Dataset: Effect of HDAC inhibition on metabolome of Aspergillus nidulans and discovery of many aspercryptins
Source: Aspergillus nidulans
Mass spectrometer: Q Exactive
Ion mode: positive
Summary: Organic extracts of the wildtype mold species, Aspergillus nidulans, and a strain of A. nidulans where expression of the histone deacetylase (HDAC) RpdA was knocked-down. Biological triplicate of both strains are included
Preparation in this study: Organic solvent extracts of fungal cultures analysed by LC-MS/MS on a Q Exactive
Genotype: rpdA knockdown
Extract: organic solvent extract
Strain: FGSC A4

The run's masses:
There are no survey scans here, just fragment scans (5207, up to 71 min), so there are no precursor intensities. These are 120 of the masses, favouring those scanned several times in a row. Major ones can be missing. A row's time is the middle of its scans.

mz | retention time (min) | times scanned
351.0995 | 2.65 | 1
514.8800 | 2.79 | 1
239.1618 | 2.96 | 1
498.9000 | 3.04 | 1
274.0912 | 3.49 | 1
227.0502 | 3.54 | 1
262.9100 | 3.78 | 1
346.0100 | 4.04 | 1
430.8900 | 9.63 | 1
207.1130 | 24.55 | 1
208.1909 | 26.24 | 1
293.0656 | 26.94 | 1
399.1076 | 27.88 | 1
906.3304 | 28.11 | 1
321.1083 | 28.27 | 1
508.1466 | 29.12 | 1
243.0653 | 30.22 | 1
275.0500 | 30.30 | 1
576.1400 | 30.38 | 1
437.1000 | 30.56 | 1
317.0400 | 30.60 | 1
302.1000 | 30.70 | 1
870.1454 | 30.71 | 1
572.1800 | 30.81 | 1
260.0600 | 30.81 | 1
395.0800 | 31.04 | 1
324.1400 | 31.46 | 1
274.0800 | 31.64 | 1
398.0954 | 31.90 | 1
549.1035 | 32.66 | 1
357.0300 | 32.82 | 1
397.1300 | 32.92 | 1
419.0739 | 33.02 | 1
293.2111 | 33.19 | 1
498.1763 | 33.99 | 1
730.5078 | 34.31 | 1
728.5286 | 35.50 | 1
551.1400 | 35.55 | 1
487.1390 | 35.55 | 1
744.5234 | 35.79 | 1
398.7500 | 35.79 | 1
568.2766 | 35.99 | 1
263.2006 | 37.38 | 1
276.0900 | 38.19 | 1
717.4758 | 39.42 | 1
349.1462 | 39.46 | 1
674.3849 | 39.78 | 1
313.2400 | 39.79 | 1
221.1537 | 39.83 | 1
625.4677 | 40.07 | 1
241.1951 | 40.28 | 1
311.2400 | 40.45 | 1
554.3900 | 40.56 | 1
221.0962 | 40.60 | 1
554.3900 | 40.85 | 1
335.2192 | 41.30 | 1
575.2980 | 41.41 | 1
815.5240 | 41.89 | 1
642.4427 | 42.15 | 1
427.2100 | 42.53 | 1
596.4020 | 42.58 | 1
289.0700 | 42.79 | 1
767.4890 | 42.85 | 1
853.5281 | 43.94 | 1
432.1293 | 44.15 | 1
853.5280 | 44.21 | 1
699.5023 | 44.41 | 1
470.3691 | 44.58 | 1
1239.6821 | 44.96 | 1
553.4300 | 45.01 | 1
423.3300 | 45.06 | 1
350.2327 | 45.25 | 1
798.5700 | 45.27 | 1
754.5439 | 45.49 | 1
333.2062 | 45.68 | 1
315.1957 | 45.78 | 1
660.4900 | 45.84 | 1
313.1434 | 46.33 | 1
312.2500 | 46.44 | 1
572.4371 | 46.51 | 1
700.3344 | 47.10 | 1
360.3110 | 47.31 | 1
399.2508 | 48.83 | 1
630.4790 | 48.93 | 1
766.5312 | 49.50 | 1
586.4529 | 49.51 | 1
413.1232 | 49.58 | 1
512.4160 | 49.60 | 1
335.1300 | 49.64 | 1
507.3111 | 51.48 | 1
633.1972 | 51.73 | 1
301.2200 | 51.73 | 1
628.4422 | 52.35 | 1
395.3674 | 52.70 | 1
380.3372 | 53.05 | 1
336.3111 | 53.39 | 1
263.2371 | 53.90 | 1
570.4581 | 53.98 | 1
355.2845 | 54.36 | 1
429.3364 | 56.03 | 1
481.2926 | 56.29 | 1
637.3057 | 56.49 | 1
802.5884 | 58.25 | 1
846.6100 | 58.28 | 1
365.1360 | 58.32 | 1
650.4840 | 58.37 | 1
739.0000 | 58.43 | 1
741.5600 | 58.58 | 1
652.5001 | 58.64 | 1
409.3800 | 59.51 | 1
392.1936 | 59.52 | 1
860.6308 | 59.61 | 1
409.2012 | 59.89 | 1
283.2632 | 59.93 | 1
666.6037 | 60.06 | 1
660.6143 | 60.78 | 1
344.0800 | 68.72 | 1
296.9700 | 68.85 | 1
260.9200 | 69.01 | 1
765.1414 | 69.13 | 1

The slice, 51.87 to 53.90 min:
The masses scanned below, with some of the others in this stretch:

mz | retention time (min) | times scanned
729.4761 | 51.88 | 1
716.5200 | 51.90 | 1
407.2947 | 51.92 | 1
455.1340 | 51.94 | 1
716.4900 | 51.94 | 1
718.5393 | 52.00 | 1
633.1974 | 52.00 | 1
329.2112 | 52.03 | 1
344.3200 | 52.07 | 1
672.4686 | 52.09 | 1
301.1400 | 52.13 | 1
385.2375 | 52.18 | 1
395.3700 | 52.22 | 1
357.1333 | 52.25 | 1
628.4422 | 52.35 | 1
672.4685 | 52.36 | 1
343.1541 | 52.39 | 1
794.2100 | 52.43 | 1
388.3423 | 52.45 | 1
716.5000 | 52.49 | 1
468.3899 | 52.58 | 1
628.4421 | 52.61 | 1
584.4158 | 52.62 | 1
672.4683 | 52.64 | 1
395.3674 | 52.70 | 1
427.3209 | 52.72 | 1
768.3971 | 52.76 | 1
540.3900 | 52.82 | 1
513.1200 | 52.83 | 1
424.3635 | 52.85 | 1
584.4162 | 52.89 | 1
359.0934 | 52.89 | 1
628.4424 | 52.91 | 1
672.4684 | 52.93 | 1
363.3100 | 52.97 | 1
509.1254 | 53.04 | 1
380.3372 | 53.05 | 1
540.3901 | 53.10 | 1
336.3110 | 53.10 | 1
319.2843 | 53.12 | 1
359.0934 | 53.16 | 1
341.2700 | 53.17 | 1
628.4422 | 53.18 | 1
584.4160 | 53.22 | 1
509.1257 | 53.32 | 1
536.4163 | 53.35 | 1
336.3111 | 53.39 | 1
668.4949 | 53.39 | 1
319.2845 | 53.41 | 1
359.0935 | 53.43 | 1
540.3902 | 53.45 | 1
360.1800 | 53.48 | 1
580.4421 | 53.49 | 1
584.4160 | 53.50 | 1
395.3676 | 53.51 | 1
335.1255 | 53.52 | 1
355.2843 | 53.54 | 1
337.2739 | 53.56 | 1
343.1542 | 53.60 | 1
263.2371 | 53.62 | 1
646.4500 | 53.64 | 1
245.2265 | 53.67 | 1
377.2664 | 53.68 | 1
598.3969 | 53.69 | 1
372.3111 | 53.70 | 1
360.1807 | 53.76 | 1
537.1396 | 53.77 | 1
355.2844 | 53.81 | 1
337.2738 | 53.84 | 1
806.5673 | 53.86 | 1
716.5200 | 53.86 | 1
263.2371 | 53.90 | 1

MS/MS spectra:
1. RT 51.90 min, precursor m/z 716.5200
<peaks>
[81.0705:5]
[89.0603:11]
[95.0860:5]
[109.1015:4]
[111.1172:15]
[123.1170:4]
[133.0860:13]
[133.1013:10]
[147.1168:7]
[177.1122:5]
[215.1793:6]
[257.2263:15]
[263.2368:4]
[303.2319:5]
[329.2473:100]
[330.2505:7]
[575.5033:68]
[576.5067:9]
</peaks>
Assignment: Fragments: 575.5033 C37H67O4+, 329.2473 C22H33O2+. Lipid: PE 34:2 (C39H74NO8P, [M+H]+).

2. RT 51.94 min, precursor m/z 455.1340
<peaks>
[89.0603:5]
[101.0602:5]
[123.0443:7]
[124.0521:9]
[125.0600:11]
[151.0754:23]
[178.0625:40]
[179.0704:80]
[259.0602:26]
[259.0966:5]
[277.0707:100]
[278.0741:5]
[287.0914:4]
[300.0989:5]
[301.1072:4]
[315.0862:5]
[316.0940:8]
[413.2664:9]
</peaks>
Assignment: Assigned product ions: 277.0707 C14H13O6+, 259.0602 C14H11O5+, 179.0704 C10H11O3+. Ion formula C24H23O9+; adduct and structure open. (p = 0.95)

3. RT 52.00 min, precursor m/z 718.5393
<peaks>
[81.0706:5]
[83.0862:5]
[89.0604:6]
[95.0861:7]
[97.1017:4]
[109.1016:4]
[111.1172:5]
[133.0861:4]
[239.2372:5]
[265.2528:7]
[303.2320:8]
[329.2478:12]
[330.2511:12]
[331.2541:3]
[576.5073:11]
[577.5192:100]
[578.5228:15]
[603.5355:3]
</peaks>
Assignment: Assigned product ions: 577.5192 C37H69O4+, 329.2478 C22H33O2+, 303.2320 C20H31O2+, 265.2528 C18H33O+, 239.2372 C16H31O+, 95.0861 C7H11+. phosphatidylethanolamine; PE 34:1; C39H76NO8P; [M+H]+. Sum composition; the individual chains are not resolved.

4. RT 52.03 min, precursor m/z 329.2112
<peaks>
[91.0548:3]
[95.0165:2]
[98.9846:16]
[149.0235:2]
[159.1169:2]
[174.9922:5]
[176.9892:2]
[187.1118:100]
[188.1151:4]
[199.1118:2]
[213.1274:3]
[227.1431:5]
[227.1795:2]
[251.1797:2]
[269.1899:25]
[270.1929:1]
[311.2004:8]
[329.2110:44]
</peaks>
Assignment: Ion formula C21H29O3+; adduct and structure open. (p = 1.00)

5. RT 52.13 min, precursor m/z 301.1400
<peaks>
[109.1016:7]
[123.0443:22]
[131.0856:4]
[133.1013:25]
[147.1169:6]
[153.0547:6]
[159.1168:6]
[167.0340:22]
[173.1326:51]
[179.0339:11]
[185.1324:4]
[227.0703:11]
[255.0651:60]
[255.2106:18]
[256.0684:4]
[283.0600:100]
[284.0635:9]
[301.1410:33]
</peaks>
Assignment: Tentative composition C13H21N2O6+. The call may need more than this one scan. Much of the strong signal is not assigned to this ion.

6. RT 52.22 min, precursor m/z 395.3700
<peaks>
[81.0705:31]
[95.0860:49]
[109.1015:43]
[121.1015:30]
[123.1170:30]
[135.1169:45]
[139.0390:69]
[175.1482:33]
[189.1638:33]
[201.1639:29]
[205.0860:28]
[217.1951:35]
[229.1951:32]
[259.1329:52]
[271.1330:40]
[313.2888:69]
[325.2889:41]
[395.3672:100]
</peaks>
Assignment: Peaks explained: 325.2889 C24H37+, 313.2888 C23H37+, 217.1951 C16H25+, 135.1169 C10H15+, 109.1015 C8H13+, 95.0860 C7H11+. Ion formula C29H47+; adduct and structure open. (p = 0.99)

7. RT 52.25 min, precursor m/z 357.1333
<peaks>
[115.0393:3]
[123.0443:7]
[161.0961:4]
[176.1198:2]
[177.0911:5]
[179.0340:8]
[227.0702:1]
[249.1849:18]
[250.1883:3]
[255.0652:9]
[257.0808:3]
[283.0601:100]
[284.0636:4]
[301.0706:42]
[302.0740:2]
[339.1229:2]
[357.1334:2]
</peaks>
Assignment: Assigned product ions: 301.0706 C16H13O6+, 283.0601 C16H11O5+. Likely formula C20H20O6 ([M+H]+, ion C20H21O6+). (p = 0.85)

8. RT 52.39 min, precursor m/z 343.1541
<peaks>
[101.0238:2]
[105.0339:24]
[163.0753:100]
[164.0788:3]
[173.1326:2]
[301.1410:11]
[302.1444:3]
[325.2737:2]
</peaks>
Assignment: Peaks explained: 163.0753 C10H11O2+, 105.0339 C7H5O+. Tentatively Di(propylene glycol) dibenzoate, CC(COCC(C)OC(=O)c1ccccc1)OC(=O)c1ccccc1 (C20H22O5, [M+H]+). (p = 0.54).
Chance of each structure for C20H22O5 [M+H]+: Di(propylene glycol) dibenzoate, CC(COCC(C)OC(=O)c1ccccc1)OC(=O)c1ccccc1: 54%; 2-(2-benzoyloxypropoxy)propyl benzoate, CC(COC(=O)c1ccccc1)OCC(C)OC(=O)c1ccccc1: 9%; 3-(3-benzoyloxypropoxy)propyl benzoate, O=C(OCCCOCCCOC(=O)c1ccccc1)c1ccccc1: 8%; 2-(1-benzoyloxypropan-2-yloxy)propyl benzoate, CC(COC(=O)c1ccccc1)OC(C)COC(=O)c1ccccc1: 8%; other: 21%

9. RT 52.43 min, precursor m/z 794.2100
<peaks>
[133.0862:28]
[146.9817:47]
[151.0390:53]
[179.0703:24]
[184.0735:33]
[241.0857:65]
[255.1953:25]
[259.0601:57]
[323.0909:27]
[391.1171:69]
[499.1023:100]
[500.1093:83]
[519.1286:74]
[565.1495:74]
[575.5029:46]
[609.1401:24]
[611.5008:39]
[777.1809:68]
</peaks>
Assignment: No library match. No formula scored well.

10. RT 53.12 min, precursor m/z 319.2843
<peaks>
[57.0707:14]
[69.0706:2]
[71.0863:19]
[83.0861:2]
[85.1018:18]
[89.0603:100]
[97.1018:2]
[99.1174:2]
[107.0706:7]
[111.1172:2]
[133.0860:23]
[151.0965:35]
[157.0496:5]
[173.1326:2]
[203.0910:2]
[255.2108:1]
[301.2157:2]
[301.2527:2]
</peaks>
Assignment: Assigned product ions: 151.0965 C6H15O4+, 85.1018 C6H13+, 71.0863 C5H11+. [M+H]+ of Triethylene Glycol Monododecyl Ether (C18H38O4); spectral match. CCCCCCCCCCCCOCCOCCOCCO Branching and double-bond position are not determined by this spectrum.

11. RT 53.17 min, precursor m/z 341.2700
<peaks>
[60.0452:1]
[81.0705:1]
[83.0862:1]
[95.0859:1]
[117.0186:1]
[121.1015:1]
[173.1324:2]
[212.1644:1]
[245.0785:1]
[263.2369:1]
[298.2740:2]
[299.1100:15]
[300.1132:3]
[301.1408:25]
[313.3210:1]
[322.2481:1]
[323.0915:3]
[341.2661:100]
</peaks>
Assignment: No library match. No formula scored well. Low-mass fragments fit 95.0859 C7H11+, 60.0452 C2H6NO+.

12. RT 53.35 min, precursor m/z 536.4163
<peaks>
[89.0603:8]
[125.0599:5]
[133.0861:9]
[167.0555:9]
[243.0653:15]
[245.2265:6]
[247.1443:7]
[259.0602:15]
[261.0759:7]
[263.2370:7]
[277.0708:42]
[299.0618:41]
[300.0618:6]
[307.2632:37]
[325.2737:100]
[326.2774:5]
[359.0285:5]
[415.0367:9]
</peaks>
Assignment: Ion formula C28H58NO8+; adduct and structure open. A better scan would help confirm this. Much of the strong signal is not assigned to this ion.

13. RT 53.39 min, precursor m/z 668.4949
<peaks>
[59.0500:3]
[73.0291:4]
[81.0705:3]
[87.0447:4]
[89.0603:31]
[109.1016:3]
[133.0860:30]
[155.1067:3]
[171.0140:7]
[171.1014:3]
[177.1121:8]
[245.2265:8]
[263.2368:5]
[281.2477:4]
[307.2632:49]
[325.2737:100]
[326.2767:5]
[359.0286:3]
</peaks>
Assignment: Assigned product ions: 325.2737 C20H37O3+, 307.2632 C20H35O2+. Likely formula C34H66O11 ([M+NH4]+, ion C34H70NO11+). (p = 0.89)

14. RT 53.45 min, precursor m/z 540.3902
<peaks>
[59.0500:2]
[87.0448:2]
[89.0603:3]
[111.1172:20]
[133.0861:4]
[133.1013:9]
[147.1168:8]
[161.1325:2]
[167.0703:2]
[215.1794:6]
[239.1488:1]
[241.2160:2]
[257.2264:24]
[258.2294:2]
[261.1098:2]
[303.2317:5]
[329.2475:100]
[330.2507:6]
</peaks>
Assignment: Assigned ions: 257.2264 C19H29+, 147.1168 C11H15+, 133.1013 C10H13+, 111.1172 C8H15+. Likely formula C30H50O7 ([M+NH4]+, ion C30H54NO7+). Much of the strong signal is not assigned to this ion.

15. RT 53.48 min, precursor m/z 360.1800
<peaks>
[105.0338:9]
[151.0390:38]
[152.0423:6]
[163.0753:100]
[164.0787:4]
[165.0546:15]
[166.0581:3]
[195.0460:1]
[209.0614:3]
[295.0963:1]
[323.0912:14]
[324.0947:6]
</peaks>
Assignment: Fragments: 163.0753 C10H11O2+, 151.0390 C8H7O3+. Tentative composition C20H26NO5+. (p = 0.81)

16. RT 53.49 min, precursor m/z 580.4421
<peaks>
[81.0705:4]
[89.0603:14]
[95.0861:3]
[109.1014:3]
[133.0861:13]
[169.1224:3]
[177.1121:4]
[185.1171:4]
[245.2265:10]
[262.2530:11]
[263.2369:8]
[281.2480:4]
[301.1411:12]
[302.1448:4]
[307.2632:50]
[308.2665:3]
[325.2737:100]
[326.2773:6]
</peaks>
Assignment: Assigned product ions: 307.2632 C20H35O2+, 133.0861 C6H13O3+, 89.0603 C4H9O2+. Likely formula C30H58O9 ([M+NH4]+, ion C30H62NO9+). Much of the strong signal is not assigned to this ion.

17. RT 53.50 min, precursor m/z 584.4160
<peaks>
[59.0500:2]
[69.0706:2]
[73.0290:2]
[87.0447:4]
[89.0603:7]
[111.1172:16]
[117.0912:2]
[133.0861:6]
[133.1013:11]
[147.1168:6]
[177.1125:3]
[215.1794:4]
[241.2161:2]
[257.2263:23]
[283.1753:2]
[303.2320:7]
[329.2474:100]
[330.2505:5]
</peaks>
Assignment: Fragments: 303.2320 C20H31O2+, 257.2263 C19H29+, 133.1013 C10H13+, 111.1172 C8H15+. Tentative composition C32H58NO8+. Much of the strong signal is not assigned to this ion.

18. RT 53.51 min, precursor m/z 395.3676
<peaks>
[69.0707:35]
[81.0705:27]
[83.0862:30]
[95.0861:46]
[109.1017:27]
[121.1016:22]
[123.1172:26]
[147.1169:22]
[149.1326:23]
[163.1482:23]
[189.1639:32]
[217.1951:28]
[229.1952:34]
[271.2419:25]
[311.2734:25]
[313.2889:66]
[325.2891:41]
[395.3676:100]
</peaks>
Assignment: Assigned product ions: 325.2891 C24H37+, 313.2889 C23H37+, 229.1952 C17H25+, 189.1639 C14H21+, 95.0861 C7H11+, 69.0707 C5H9+. Ion formula C29H47+; adduct and structure open. (p = 0.99)

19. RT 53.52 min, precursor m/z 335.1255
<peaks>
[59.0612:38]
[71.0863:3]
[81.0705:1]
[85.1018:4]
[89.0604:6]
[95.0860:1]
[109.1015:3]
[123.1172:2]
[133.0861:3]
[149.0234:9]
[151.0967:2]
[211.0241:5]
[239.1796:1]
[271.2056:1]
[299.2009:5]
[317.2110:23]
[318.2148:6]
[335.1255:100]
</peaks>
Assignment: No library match. No formula scored well. Low-mass fragments fit 109.1015 C8H13+, 89.0604 C4H9O2+, 85.1018 C6H13+, 71.0863 C5H11+, 59.0612 C2H7N2+.

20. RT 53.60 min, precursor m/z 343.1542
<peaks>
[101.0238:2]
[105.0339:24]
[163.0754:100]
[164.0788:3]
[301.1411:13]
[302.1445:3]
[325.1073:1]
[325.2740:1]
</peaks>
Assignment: Tentatively Di(propylene glycol) dibenzoate, CC(COCC(C)OC(=O)c1ccccc1)OC(=O)c1ccccc1 (C20H22O5, [M+H]+). (p = 0.54).
Chance of each structure for C20H22O5 [M+H]+: Di(propylene glycol) dibenzoate, CC(COCC(C)OC(=O)c1ccccc1)OC(=O)c1ccccc1: 54%; 2-(2-benzoyloxypropoxy)propyl benzoate, CC(COC(=O)c1ccccc1)OCC(C)OC(=O)c1ccccc1: 9%; 3-(3-benzoyloxypropoxy)propyl benzoate, O=C(OCCCOCCCOC(=O)c1ccccc1)c1ccccc1: 8%; 2-(1-benzoyloxypropan-2-yloxy)propyl benzoate, CC(COC(=O)c1ccccc1)OC(C)COC(=O)c1ccccc1: 8%; other: 21%

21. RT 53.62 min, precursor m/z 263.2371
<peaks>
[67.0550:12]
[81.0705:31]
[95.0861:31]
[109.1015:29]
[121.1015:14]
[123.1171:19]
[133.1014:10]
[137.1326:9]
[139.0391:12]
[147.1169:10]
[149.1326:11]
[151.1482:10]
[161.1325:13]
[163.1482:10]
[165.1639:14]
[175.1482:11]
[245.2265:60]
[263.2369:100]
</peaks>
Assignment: Fragment formulas: 245.2265 C18H29+, 165.1639 C12H21+, 123.1171 C9H15+, 109.1015 C8H13+, 95.0861 C7H11+, 81.0705 C6H9+. Ion formula C18H31O+; adduct and structure open. (p = 1.00) Likely class: Fatty Acyls.

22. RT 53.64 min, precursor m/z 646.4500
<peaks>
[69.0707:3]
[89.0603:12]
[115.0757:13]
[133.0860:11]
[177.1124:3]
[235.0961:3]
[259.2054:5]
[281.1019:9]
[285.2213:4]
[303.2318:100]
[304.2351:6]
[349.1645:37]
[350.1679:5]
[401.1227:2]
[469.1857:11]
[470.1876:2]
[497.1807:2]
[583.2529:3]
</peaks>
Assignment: Ion formula C32H65NNaO10+; adduct and structure open. Another ion of the same compound would help confirm this. (p = 0.93)

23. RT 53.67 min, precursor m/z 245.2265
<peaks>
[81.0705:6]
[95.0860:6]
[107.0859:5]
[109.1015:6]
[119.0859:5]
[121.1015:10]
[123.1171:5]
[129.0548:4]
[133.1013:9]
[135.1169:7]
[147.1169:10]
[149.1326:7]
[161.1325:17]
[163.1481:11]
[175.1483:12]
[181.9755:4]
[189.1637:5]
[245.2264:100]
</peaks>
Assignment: Fragments: 175.1483 C13H19+, 161.1325 C12H17+. Ion formula C18H29+; adduct and structure open. (p = 1.00).
Chance of each structure for C18H30O [M+H-H2O]+: octadeca-7,9,12,15-tetraen-6-ol, CCC=CCC=CCC=CC=CC(O)CCCCC: 9%; other: 91%

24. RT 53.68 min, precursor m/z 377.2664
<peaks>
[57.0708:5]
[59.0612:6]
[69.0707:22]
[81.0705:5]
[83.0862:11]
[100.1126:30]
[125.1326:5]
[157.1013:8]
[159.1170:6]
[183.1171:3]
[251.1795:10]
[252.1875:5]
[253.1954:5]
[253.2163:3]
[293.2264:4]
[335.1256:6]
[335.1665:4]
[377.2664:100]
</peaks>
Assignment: Tentative composition C21H38NaO4+. Another ion of the same compound would help confirm this. (p = 0.90)

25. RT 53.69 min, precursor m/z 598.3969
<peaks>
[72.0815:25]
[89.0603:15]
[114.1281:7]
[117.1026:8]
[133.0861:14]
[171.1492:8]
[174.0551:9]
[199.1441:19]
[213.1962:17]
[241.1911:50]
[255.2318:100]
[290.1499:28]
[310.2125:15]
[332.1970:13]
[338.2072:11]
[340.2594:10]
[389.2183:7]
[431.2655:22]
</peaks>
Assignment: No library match. No formula scored well. Low-mass fragments fit 117.1026 C5H13N2O+, 114.1281 C7H16N+, 89.0603 C4H9O2+, 72.0815 C4H10N+.

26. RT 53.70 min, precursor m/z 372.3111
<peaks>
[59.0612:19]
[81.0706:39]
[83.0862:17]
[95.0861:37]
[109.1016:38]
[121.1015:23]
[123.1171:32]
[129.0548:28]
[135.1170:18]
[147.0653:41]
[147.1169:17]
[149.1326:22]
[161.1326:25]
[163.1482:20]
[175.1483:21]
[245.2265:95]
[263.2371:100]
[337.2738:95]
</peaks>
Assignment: Peaks explained: 337.2738 C21H37O3+, 263.2371 C18H31O+, 245.2265 C18H29+, 109.1016 C8H13+, 95.0861 C7H11+, 81.0706 C6H9+. Tentative: MG 18:2 (C21H38O4, [M+NH4]+). Double-bond position and branching are not determined.

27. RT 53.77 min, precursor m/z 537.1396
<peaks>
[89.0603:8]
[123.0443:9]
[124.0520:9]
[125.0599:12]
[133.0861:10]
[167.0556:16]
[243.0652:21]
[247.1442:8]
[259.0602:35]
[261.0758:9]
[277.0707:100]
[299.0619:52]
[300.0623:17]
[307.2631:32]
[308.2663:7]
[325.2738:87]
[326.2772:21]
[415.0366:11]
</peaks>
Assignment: Assigned product ions: 299.0619 C9H15O11+, 277.0707 C14H13O6+. Likely formula C28H24O11 ([M+H]+, ion C28H25O11+). (p = 0.87)

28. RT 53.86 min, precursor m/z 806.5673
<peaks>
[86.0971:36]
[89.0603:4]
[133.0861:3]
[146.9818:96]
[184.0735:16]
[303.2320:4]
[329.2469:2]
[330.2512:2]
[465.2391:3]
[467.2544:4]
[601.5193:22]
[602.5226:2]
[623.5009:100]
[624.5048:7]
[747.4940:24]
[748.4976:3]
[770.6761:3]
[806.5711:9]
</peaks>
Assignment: Fragment formulas: 747.4940 C41H73NaO8P+, 146.9818 C2H5NaO4P+, 86.0971 C5H12N+. Tentative composition C44H82NNaO8P+. (p = 0.63)

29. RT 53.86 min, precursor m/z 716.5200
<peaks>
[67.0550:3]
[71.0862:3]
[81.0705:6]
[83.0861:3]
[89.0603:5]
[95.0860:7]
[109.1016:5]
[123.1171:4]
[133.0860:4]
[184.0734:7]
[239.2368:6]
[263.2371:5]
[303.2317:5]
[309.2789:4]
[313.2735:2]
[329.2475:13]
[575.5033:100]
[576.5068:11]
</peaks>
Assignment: Assigned ions: 575.5033 C37H67O4+, 329.2475 C22H33O2+, 184.0734 C5H15NO4P+, 95.0860 C7H11+. Ion formula C39H75NO8P+; adduct and structure open. (p = 1.00) Likely class: Glycerophospholipids.

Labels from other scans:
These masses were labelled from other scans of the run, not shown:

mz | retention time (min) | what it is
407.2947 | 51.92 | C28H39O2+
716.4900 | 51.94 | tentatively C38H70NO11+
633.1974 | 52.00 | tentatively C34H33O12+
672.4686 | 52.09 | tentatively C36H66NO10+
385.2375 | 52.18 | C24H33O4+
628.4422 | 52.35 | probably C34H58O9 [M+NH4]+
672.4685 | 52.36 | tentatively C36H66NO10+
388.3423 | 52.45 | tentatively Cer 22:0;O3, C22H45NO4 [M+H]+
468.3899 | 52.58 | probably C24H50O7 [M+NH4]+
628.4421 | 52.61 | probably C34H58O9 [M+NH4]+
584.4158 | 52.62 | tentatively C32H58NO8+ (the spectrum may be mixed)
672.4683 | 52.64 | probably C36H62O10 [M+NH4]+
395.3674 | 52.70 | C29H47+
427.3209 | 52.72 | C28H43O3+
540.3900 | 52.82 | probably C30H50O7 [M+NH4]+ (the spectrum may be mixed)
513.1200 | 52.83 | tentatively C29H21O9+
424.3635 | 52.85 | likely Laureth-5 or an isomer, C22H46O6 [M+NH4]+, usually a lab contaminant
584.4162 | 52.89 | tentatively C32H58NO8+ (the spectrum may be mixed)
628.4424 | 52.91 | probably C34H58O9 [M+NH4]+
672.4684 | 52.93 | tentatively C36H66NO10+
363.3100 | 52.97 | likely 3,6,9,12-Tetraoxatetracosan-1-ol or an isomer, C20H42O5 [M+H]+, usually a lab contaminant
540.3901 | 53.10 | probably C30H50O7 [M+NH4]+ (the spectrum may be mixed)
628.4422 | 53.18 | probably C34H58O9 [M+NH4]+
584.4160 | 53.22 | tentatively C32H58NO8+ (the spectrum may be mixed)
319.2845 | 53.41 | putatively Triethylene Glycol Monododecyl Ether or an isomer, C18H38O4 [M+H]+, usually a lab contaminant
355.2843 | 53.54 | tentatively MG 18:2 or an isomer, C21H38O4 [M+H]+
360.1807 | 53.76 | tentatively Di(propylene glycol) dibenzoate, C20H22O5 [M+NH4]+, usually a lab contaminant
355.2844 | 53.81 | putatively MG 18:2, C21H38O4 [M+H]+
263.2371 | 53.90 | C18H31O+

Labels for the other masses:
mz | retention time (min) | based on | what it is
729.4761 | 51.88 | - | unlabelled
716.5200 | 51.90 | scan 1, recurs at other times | PE 34:2, C39H74NO8P [M+H]+ (perhaps background, or a peak's tail)
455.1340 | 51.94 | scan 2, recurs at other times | C24H23O9+ (perhaps background, or a peak's tail)
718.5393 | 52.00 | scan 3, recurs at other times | PE 34:1, C39H76NO8P [M+H]+ (perhaps background, or a peak's tail)
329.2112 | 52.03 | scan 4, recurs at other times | C21H29O3+ (perhaps background, or a peak's tail)
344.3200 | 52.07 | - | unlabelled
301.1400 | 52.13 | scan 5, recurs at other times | tentatively C13H21N2O6+ (the spectrum may be mixed) (perhaps background, or a peak's tail)
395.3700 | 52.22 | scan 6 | C29H47+
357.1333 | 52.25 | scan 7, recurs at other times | probably C20H20O6 [M+H]+ (perhaps background, or a peak's tail)
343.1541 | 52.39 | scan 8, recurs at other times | tentatively Di(propylene glycol) dibenzoate, C20H22O5 [M+H]+, usually a lab contaminant (perhaps background, or a peak's tail)
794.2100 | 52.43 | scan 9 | unlabelled
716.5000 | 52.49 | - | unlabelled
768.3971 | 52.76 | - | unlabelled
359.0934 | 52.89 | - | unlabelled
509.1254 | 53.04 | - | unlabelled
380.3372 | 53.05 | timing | probably [M+NH4]+ of the molecule that gives 363.3100 (likely 3,6,9,12-Tetraoxatetracosan-1-ol or an isomer), usually a lab contaminant
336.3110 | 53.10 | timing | probably [M+NH4]+ of the molecule that gives 319.2843 (putatively Triethylene Glycol Monododecyl Ether or an isomer), usually a lab contaminant
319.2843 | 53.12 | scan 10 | putatively Triethylene Glycol Monododecyl Ether or an isomer, C18H38O4 [M+H]+, usually a lab contaminant
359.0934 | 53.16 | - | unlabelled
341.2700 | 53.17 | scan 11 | unlabelled
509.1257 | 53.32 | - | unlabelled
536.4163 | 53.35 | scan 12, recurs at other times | probably C28H58NO8+ (the spectrum may be mixed) (perhaps background, or a peak's tail)
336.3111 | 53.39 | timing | probably [M+NH4]+ of the molecule that gives 319.2845 (putatively Triethylene Glycol Monododecyl Ether or an isomer), usually a lab contaminant
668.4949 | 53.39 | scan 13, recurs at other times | probably C34H66O11 [M+NH4]+ (perhaps background, or a peak's tail)
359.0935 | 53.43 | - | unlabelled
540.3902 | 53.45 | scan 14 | probably C30H50O7 [M+NH4]+ (the spectrum may be mixed)
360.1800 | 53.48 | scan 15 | tentatively C20H26NO5+
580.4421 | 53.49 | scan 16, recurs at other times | probably C30H58O9 [M+NH4]+ (the spectrum may be mixed) (perhaps background, or a peak's tail)
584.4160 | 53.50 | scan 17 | tentatively C32H58NO8+ (the spectrum may be mixed)
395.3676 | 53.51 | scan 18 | C29H47+
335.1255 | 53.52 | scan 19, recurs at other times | unlabelled (perhaps background, or a peak's tail)
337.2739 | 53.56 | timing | probably [M+H-H2O]+ of the molecule that gives 355.2843 (tentatively MG 18:2 or an isomer)
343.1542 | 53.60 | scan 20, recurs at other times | tentatively Di(propylene glycol) dibenzoate, C20H22O5 [M+H]+, usually a lab contaminant (perhaps background, or a peak's tail)
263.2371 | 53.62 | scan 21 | C18H31O+
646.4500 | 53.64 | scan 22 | probably C32H65NNaO10+
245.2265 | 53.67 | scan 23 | C18H29+
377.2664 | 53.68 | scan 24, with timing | probably [M+Na]+ of the molecule that gives 372.3111 (tentatively MG 18:2 or an isomer)
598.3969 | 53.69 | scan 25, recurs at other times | unlabelled (perhaps background, or a peak's tail)
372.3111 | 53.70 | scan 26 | tentatively MG 18:2 or an isomer, C21H38O4 [M+NH4]+
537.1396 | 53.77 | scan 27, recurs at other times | probably C28H24O11 [M+H]+ (perhaps background, or a peak's tail)
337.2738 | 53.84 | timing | probably [M+H-H2O]+ of the molecule that gives 355.2844 (putatively MG 18:2)
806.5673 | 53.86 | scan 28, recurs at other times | tentatively C44H82NNaO8P+ (perhaps background, or a peak's tail)
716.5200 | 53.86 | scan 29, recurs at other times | C39H75NO8P+ (perhaps background, or a peak's tail)

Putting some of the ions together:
- At 52.97 min, 2 masses probably come from one molecule, likely 3,6,9,12-Tetraoxatetracosan-1-ol or an isomer (C20H42O5), usually a lab contaminant: 363.3100 [M+H]+ and 380.3372 [M+NH4]+.
- At 53.12 min, 2 masses probably come from one molecule, putatively Triethylene Glycol Monododecyl Ether or an isomer (C18H38O4), usually a lab contaminant: 319.2843 [M+H]+ and 336.3110 [M+NH4]+.
- At 53.41 min, 2 masses probably come from one molecule, putatively Triethylene Glycol Monododecyl Ether or an isomer (C18H38O4), usually a lab contaminant: 319.2845 [M+H]+ and 336.3111 [M+NH4]+.
- At 53.54 min, 2 masses probably come from one molecule, tentatively MG 18:2 or an isomer (C21H38O4): 355.2843 [M+H]+ and 337.2739 [M+H-H2O]+.
- At 53.70 min, 2 masses probably come from one molecule, tentatively MG 18:2 or an isomer (C21H38O4): 372.3111 [M+NH4]+ and 377.2664 [M+Na]+.
- At 53.81 min, 2 masses probably come from one molecule, putatively MG 18:2 (C21H38O4): 355.2844 [M+H]+ and 337.2738 [M+H-H2O]+.